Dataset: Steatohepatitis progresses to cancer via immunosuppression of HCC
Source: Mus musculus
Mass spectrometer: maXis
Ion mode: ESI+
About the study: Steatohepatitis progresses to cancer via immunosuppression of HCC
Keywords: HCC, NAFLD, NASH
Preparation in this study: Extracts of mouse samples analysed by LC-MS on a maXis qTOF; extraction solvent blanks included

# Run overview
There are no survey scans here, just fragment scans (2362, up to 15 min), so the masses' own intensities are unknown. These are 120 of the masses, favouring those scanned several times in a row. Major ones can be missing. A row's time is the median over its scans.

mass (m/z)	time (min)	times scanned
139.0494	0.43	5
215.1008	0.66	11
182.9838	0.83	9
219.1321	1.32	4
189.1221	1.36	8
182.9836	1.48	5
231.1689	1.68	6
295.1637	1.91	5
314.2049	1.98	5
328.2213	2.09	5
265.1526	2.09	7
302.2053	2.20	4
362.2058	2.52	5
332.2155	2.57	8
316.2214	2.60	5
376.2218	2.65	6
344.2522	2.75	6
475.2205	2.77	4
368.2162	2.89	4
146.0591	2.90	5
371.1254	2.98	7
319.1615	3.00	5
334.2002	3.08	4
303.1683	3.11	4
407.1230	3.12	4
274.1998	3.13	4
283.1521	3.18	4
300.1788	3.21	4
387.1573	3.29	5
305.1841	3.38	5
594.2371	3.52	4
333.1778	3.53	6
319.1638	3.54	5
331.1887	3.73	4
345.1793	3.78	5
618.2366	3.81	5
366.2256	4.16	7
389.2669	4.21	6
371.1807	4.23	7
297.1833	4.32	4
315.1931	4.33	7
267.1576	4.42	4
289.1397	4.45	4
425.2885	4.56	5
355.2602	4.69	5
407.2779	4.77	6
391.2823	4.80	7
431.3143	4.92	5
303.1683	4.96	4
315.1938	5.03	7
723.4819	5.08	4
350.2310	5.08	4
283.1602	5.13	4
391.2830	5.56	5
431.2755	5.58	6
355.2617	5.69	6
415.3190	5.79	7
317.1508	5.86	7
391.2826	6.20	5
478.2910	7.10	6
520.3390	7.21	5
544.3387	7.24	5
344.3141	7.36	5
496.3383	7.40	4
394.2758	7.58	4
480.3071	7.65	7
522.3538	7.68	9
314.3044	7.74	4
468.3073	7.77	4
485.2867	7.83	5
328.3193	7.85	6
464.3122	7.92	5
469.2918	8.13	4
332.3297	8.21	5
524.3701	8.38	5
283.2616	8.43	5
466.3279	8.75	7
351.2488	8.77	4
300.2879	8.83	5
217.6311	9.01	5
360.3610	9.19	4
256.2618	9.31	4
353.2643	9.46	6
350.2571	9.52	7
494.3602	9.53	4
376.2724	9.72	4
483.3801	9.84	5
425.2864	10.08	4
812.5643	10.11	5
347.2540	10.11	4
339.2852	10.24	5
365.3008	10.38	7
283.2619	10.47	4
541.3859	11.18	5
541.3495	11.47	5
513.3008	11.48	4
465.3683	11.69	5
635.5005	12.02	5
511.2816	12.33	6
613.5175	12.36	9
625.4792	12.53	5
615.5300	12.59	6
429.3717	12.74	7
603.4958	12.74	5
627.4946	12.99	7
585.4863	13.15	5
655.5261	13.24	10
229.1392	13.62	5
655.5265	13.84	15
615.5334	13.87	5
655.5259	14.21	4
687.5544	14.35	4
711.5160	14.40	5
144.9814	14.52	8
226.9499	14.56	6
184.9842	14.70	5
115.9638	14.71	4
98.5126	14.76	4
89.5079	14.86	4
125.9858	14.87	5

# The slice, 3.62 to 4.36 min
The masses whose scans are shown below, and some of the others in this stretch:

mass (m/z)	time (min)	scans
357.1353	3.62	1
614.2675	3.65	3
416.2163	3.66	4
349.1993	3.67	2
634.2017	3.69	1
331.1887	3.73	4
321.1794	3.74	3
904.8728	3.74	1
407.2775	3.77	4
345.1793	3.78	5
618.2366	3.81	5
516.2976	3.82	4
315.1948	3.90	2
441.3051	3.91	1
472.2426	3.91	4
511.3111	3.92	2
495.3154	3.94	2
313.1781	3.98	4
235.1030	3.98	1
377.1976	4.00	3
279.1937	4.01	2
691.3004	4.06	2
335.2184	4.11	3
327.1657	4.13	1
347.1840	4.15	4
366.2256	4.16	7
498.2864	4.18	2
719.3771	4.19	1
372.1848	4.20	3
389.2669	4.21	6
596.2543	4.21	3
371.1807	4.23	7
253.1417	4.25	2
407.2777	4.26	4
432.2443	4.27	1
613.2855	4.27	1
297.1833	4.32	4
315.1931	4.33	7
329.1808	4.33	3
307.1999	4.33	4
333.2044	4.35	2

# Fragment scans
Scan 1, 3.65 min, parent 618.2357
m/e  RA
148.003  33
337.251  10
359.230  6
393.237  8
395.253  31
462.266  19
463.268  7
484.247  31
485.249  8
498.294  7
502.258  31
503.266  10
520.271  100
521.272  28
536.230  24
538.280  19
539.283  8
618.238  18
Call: Tentatively 3-Sulfocholyltaurine, CC(CCC(=O)NCCS(=O)(=O)O)C1CCC2C3C(O)CC4CC(OS(=O)(=O)O)CCC4(C)C3CC(O)C12C or a related isomer (C26H45NO10S2, [M+Na]+). Class: Steroids and steroid derivatives.
Peak formulas, by exact mass: m/z 520.271 C26H43NNaO6S+; m/z 538.280 C26H45NNaO7S+; m/z 618.238 C26H45NNaO10S2+ (precursor)
Candidates for C26H45NO10S2 [M+Na]+, with the chance of each: 3-Sulfocholyltaurine, CC(CCC(=O)NCCS(=O)(=O)O)C1CCC2C3C(O)CC4CC(OS(=O)(=O)O)CCC4(C)C3CC(O)C12C 0.18; CC(CCC(=O)NCCS(=O)(=O)O)C1CCC2C3C(OS(=O)(=O)O)CC4CC(O)CCC4(C)C3CC(O)C12C 0.06; CC(CCC(=O)NCCS(=O)(=O)O)C1CCC2C3C(O)CC4CC(O)CCC4(C)C3CC(OS(=O)(=O)O)C12C (in silico) 0.03; other 0.73

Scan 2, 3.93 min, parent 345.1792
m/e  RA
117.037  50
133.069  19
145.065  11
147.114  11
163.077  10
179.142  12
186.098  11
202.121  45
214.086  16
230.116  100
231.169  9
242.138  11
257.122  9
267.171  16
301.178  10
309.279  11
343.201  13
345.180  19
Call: Likely formula C19H24N2O4 ([M+H]+, ion C19H25N2O4+). A better scan would help confirm this.
Peak formulas, by exact mass: m/z 145.065 C10H9O+; m/z 147.114 C6H15N2O2+; m/z 179.142 C12H19O+; m/z 202.121 C13H16NO+; m/z 214.086 C13H12NO2+; m/z 230.116 C14H16NO2+; m/z 242.138 C12H20NO4+; m/z 345.180 C19H25N2O4+ (precursor)

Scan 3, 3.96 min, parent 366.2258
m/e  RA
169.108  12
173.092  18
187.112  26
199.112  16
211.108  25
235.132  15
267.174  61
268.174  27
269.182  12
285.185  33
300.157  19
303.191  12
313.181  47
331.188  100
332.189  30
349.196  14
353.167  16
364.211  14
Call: Ion formula probably C20H32NO5+.
Peak formulas, by exact mass: m/z 187.112 C13H15O+; m/z 199.112 C14H15O+; m/z 235.132 C14H19O3+; m/z 267.174 C19H23O+; m/z 285.185 C19H25O2+; m/z 300.157 C18H22NO3+; m/z 313.181 C20H25O3+; m/z 331.188 C20H27O4+

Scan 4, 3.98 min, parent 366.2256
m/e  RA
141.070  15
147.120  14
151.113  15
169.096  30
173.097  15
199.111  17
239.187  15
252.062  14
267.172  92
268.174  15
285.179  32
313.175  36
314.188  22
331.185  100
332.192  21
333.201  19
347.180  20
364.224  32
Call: Ion formula probably C20H32NO5+.

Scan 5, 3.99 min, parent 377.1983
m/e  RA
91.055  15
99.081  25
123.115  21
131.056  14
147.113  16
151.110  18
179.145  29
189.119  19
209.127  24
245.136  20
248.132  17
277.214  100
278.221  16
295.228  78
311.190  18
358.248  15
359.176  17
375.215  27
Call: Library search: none. Formula: undetermined. Small ions: 91.055 C7H7+. Commonly read as 91.055 (benzyl or tropylium), though other structures fit.

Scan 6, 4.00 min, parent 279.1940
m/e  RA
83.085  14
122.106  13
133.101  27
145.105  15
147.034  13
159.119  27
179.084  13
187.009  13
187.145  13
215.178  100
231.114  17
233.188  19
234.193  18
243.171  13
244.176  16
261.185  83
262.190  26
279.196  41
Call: Ion formula probably C17H27O3+.

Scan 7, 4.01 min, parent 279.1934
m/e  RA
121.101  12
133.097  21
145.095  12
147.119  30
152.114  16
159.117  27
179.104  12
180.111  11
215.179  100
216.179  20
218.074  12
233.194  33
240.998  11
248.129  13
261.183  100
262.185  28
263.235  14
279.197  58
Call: Ion formula probably C17H27O3+.

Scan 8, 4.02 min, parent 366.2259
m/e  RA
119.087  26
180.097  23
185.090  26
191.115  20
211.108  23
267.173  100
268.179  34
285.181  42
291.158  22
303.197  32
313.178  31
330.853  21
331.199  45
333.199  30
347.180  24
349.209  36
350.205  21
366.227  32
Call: Ion formula probably C20H32NO5+. Much of the strong signal is not assigned to this ion.

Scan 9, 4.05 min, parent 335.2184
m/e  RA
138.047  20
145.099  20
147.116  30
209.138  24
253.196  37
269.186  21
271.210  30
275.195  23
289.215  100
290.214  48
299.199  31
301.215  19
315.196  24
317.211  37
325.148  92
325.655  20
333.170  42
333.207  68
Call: The ion is C20H31O4+. A better scan would help confirm this. Much of the strong signal is not assigned to this ion.

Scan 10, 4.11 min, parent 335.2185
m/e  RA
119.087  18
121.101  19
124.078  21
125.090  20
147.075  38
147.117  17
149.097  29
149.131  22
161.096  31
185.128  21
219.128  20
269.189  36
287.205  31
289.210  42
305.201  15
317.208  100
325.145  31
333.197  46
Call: Ion formula probably C20H31O4+.

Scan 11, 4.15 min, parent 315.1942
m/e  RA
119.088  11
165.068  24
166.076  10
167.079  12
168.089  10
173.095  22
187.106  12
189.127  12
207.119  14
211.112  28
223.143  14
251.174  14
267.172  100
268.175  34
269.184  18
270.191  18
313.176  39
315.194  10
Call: Ion formula probably C20H27O3+.

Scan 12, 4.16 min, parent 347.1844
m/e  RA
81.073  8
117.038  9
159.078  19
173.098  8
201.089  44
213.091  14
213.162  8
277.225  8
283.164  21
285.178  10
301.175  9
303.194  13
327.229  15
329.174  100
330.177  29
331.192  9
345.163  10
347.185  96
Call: Likely formula C20H26O5 ([M+H]+, ion C20H27O5+).
Peak formulas, by exact mass: m/z 201.089 C13H13O2+; m/z 213.091 C14H13O2+; m/z 213.162 C16H21+; m/z 303.194 C19H27O3+; m/z 329.174 C20H25O4+; m/z 347.185 C20H27O5+ (precursor)

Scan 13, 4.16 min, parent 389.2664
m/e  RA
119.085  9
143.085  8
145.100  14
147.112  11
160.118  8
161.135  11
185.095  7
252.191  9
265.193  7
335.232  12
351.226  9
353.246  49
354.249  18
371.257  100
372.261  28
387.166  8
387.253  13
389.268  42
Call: The ion is C24H37O4+. A better scan would help confirm this.
Peak formulas, by exact mass: m/z 119.085 C9H11+; m/z 143.085 C11H11+; m/z 145.100 C11H13+; m/z 185.095 C13H13O+; m/z 353.246 C24H33O2+; m/z 371.257 C24H35O3+; m/z 389.268 C24H37O4+ (precursor)

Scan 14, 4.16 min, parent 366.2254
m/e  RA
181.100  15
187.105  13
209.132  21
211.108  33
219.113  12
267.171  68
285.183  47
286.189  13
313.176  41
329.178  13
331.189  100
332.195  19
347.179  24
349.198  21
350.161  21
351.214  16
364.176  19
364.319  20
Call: Ion formula probably C20H32NO5+. Much of the strong signal is not assigned to this ion.

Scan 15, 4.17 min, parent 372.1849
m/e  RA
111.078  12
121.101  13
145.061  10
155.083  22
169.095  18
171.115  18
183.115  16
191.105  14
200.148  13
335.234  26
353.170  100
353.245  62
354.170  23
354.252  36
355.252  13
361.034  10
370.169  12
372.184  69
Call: Ion formula probably C20H28NaO5+. The selected precursor is its M+1 isotope peak.

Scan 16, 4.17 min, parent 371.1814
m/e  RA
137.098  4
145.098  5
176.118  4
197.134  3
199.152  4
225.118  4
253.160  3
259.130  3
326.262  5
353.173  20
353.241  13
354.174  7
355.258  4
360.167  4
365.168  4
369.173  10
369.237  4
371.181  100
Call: Ion formula probably C20H28NaO5+. A better scan would help confirm this.

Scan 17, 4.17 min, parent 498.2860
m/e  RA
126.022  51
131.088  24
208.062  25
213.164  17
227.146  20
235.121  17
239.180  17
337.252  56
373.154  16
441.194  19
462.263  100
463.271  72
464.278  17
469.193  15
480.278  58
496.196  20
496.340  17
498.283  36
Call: Ion formula probably C26H44NO6S+. Class: Steroids and steroid derivatives.
Peak formulas, by exact mass: m/z 126.022 C2H8NO3S+; m/z 131.088 C7H15S+; m/z 213.164 C16H21+; m/z 227.146 C13H23OS+; m/z 239.180 C18H23+; m/z 462.263 C26H40NO4S+; m/z 480.278 C26H42NO5S+; m/z 498.283 C26H44NO6S+ (precursor)

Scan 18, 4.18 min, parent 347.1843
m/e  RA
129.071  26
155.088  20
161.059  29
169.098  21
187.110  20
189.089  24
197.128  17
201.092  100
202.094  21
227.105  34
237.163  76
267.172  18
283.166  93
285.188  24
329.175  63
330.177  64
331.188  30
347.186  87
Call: Likely formula C20H26O5 ([M+H]+, ion C20H27O5+).
Peak formulas, by exact mass: m/z 129.071 C10H9+; m/z 161.059 C10H9O2+; m/z 187.110 C13H15O+; m/z 189.089 C12H13O2+; m/z 201.092 C13H13O2+; m/z 227.105 C15H15O2+; m/z 237.163 C18H21+; m/z 267.172 C19H23O+; m/z 329.175 C20H25O4+; m/z 347.186 C20H27O5+ (precursor)

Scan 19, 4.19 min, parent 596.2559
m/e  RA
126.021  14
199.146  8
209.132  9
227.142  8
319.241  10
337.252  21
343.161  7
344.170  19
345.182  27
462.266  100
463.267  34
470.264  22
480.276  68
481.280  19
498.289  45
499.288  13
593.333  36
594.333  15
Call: Tentatively 3-Sulfocholyltaurine, CC(CCC(=O)NCCS(=O)(=O)O)C1CCC2C3C(O)CC4CC(OS(=O)(=O)O)CCC4(C)C3CC(O)C12C or a related isomer (C26H45NO10S2, [M+H]+). Class: Steroids and steroid derivatives.
Peak formulas, by exact mass: m/z 126.021 C2H8NO3S+; m/z 199.146 C15H19+; m/z 209.132 C16H17+; m/z 227.142 C16H19O+; m/z 319.241 C24H31+; m/z 498.289 C26H44NO6S+; m/z 499.288 C26H43O9+
Candidates for C26H45NO10S2 [M+H]+, with the chance of each: 3-Sulfocholyltaurine, CC(CCC(=O)NCCS(=O)(=O)O)C1CCC2C3C(O)CC4CC(OS(=O)(=O)O)CCC4(C)C3CC(O)C12C 0.32; CC(CCC(=O)NCCS(=O)(=O)O)C1CCC2C3C(OS(=O)(=O)O)CC4CC(O)CCC4(C)C3CC(O)C12C 0.07; CC(CCC(=O)NCCS(=O)(=O)O)C1CCC2C3C(OS(=O)(=O)O)C(O)C4CC(O)CCC4(C)C3CCC12C 0.03; other 0.58

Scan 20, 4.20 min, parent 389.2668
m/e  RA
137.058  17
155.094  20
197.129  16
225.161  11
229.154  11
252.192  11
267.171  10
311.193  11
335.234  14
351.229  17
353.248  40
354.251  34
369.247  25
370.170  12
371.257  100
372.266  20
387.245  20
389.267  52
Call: Ion formula probably C24H37O4+.

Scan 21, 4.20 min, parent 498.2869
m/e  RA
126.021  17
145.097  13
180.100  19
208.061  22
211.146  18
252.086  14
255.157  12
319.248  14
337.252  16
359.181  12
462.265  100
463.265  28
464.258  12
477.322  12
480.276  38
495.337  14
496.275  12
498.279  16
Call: Likely formula C26H43NO6S ([M+H]+, ion C26H44NO6S+). Class: Steroids and steroid derivatives.
Peak formulas, by exact mass: m/z 126.021 C2H8NO3S+; m/z 208.061 C10H10NO4+; m/z 255.157 C14H23O4+; m/z 462.265 C26H40NO4S+; m/z 480.276 C26H42NO5S+

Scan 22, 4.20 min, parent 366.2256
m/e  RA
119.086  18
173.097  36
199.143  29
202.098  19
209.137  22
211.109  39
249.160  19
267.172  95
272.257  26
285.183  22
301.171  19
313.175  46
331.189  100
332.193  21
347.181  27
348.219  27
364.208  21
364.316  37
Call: Ion formula probably C20H32NO5+.

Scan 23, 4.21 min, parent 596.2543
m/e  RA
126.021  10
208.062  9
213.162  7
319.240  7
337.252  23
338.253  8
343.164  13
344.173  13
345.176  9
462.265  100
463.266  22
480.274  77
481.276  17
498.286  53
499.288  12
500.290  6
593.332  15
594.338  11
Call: Tentatively 3-Sulfocholyltaurine, CC(CCC(=O)NCCS(=O)(=O)O)C1CCC2C3C(O)CC4CC(OS(=O)(=O)O)CCC4(C)C3CC(O)C12C or a related isomer (C26H45NO10S2, [M+H]+). Class: Steroids and steroid derivatives.
Peak formulas, by exact mass: m/z 126.021 C2H8NO3S+; m/z 213.162 C16H21+; m/z 319.240 C24H31+; m/z 498.286 C26H44NO6S+
Candidates for C26H45NO10S2 [M+H]+, with the chance of each: 3-Sulfocholyltaurine, CC(CCC(=O)NCCS(=O)(=O)O)C1CCC2C3C(O)CC4CC(OS(=O)(=O)O)CCC4(C)C3CC(O)C12C 0.32; CC(CCC(=O)NCCS(=O)(=O)O)C1CCC2C3C(OS(=O)(=O)O)CC4CC(O)CCC4(C)C3CC(O)C12C 0.07; CC(CCC(=O)NCCS(=O)(=O)O)C1CCC2C3C(OS(=O)(=O)O)C(O)C4CC(O)CCC4(C)C3CCC12C 0.03; other 0.58

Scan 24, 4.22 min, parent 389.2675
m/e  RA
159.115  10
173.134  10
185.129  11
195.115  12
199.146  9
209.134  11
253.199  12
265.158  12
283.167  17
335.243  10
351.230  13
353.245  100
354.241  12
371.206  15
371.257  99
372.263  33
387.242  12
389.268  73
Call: Likely formula C24H36O4 ([M+H]+, ion C24H37O4+).
Peak formulas, by exact mass: m/z 159.115 C12H15+; m/z 173.134 C13H17+; m/z 195.115 C15H15+; m/z 199.146 C15H19+; m/z 209.134 C16H17+; m/z 353.245 C24H33O2+; m/z 371.257 C24H35O3+; m/z 389.268 C24H37O4+ (precursor)
Candidates for C24H36O4 [M+H]+, with the chance of each: 3,12-Diketocholanic acid, CC(CCC(=O)O)C1CCC2C3CCC4CC(=O)CCC4(C)C3CC(=O)C12C 0.25; 3beta-Hydroxy-11-oxo-5beta-chol-8-en-24-oic Acid, CC(CCC(=O)O)C1CCC2C3=C(C(=O)CC21C)C1(C)CCC(O)CC1CC3 0.04; other 0.71

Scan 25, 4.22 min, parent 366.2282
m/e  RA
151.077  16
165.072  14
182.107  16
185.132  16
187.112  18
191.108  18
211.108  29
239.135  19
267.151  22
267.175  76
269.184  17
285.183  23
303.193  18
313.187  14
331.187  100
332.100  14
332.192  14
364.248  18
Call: Ion formula probably C20H32NO5+.
Peak formulas, by exact mass: m/z 185.132 C14H17+; m/z 187.112 C13H15O+; m/z 191.108 C12H15O2+; m/z 267.175 C19H23O+; m/z 285.183 C19H25O2+; m/z 303.193 C19H27O3+; m/z 331.187 C20H27O4+

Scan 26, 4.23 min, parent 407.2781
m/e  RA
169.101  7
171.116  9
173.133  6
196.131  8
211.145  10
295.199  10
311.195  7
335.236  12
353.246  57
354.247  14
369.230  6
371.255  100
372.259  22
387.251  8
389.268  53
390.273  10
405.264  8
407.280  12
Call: Tentatively 3-Dehydrocholic acid, CC(CCC(=O)O)C1CCC2C3C(O)CC4CC(=O)CCC4(C)C3CC(O)C12C or a related isomer (C24H38O5, [M+H]+). Class: Steroids and steroid derivatives.
Peak formulas, by exact mass: m/z 169.101 C13H13+; m/z 171.116 C13H15+; m/z 173.133 C13H17+; m/z 335.236 C24H31O+; m/z 353.246 C24H33O2+; m/z 371.255 C24H35O3+; m/z 389.268 C24H37O4+; m/z 407.280 C24H39O5+ (precursor)
Candidates for C24H38O5 [M+H]+, with the chance of each: 3-Dehydrocholic acid, CC(CCC(=O)O)C1CCC2C3C(O)CC4CC(=O)CCC4(C)C3CC(O)C12C 0.24; other 0.76

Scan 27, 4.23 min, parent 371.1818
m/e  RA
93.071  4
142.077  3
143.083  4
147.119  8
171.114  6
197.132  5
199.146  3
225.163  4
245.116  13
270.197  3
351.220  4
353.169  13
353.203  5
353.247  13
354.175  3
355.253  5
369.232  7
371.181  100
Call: Ion formula probably C20H28NaO5+. A better scan would help confirm this.

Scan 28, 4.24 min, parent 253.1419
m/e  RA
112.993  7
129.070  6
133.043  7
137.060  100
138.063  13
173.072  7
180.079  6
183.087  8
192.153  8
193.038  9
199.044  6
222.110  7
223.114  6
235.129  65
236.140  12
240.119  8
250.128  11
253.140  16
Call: Likely formula C14H20O4 ([M+H]+, ion C14H21O4+). A better scan would help confirm this.
Peak formulas, by exact mass: m/z 129.070 C10H9+; m/z 137.060 C8H9O2+; m/z 253.140 C14H21O4+ (precursor)

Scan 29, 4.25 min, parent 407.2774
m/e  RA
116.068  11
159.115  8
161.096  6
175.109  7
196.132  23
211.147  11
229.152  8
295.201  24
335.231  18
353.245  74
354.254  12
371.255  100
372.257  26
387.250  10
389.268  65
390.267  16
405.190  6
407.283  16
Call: Tentatively 3-Dehydrocholic acid, CC(CCC(=O)O)C1CCC2C3C(O)CC4CC(=O)CCC4(C)C3CC(O)C12C or a related isomer (C24H38O5, [M+H]+). Class: Steroids and steroid derivatives.
Peak formulas, by exact mass: m/z 159.115 C12H15+; m/z 161.096 C11H13O+; m/z 211.147 C16H19+; m/z 353.245 C24H33O2+; m/z 371.255 C24H35O3+; m/z 389.268 C24H37O4+; m/z 407.283 C24H39O5+ (precursor)
Candidates for C24H38O5 [M+H]+, with the chance of each: 3-Dehydrocholic acid, CC(CCC(=O)O)C1CCC2C3C(O)CC4CC(=O)CCC4(C)C3CC(O)C12C 0.24; other 0.76

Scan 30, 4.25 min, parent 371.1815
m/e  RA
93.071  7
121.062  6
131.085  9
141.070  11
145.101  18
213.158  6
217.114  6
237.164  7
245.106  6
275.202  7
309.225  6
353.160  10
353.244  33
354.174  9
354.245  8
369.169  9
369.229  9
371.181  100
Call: Ion formula probably C20H28NaO5+. A better scan would help confirm this.

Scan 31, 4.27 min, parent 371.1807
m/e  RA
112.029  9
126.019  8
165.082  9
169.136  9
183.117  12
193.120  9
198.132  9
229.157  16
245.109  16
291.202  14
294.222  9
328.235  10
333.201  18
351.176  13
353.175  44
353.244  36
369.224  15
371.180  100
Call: Ion formula probably C20H28NaO5+. A better scan would help confirm this.

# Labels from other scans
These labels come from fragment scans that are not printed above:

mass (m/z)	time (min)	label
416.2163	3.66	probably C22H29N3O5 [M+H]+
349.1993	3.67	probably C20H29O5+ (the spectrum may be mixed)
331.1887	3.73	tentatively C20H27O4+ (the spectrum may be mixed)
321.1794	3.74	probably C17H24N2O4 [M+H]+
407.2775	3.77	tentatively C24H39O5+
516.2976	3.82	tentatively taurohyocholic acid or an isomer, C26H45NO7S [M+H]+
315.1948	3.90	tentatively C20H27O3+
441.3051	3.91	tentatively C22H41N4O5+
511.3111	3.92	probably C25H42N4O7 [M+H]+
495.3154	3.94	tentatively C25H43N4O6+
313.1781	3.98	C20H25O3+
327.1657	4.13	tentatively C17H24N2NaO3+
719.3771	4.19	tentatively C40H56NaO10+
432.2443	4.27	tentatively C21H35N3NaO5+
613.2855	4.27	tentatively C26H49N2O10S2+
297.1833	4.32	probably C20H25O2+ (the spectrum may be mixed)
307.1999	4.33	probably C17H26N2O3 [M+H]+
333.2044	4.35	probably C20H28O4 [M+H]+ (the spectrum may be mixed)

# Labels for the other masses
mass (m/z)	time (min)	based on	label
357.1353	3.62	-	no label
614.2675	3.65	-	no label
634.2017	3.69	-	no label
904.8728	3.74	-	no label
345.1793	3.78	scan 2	probably C19H24N2O4 [M+H]+
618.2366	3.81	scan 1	tentatively 3-Sulfocholyltaurine or an isomer, C26H45NO10S2 [M+Na]+
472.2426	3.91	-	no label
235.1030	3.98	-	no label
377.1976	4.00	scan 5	no label
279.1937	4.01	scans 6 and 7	tentatively C17H27O3+
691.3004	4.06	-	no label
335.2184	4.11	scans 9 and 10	probably C20H31O4+ (the spectrum may be mixed)
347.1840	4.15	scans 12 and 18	probably C20H26O5 [M+H]+
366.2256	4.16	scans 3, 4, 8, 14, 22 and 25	tentatively C20H32NO5+
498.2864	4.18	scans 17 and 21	probably C26H43NO6S [M+H]+
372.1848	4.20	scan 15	perhaps an isotope peak of C20H28NaO5+
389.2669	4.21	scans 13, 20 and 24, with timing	probably [M+H-H2O]+ of the molecule that gives 407.2777 (tentatively 3-Dehydrocholic acid or an isomer)
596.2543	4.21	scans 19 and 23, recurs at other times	tentatively 3-Sulfocholyltaurine or an isomer, C26H45NO10S2 [M+H]+ (perhaps background, or a peak's tail)
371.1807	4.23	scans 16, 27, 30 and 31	tentatively C20H28NaO5+
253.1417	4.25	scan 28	probably C14H20O4 [M+H]+
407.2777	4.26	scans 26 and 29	tentatively 3-Dehydrocholic acid or an isomer, C24H38O5 [M+H]+
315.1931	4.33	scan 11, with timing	probably [M+H-H2O]+ of the molecule that gives 333.2044 (C20H28O4)
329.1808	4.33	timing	probably [M+Na]+ of the molecule that gives 307.1999 (C17H26N2O3)

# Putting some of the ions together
- At 4.26 min, 2 masses probably come from one molecule, tentatively 3-Dehydrocholic acid or an isomer (C24H38O5): 407.2777 [M+H]+ and 389.2669 [M+H-H2O]+.
- At 4.33 min, 2 masses probably come from one molecule, C17H26N2O3: 307.1999 [M+H]+ and 329.1808 [M+Na]+.
- At 4.35 min, 2 masses probably come from one molecule, C20H28O4: 333.2044 [M+H]+ and 315.1931 [M+H-H2O]+.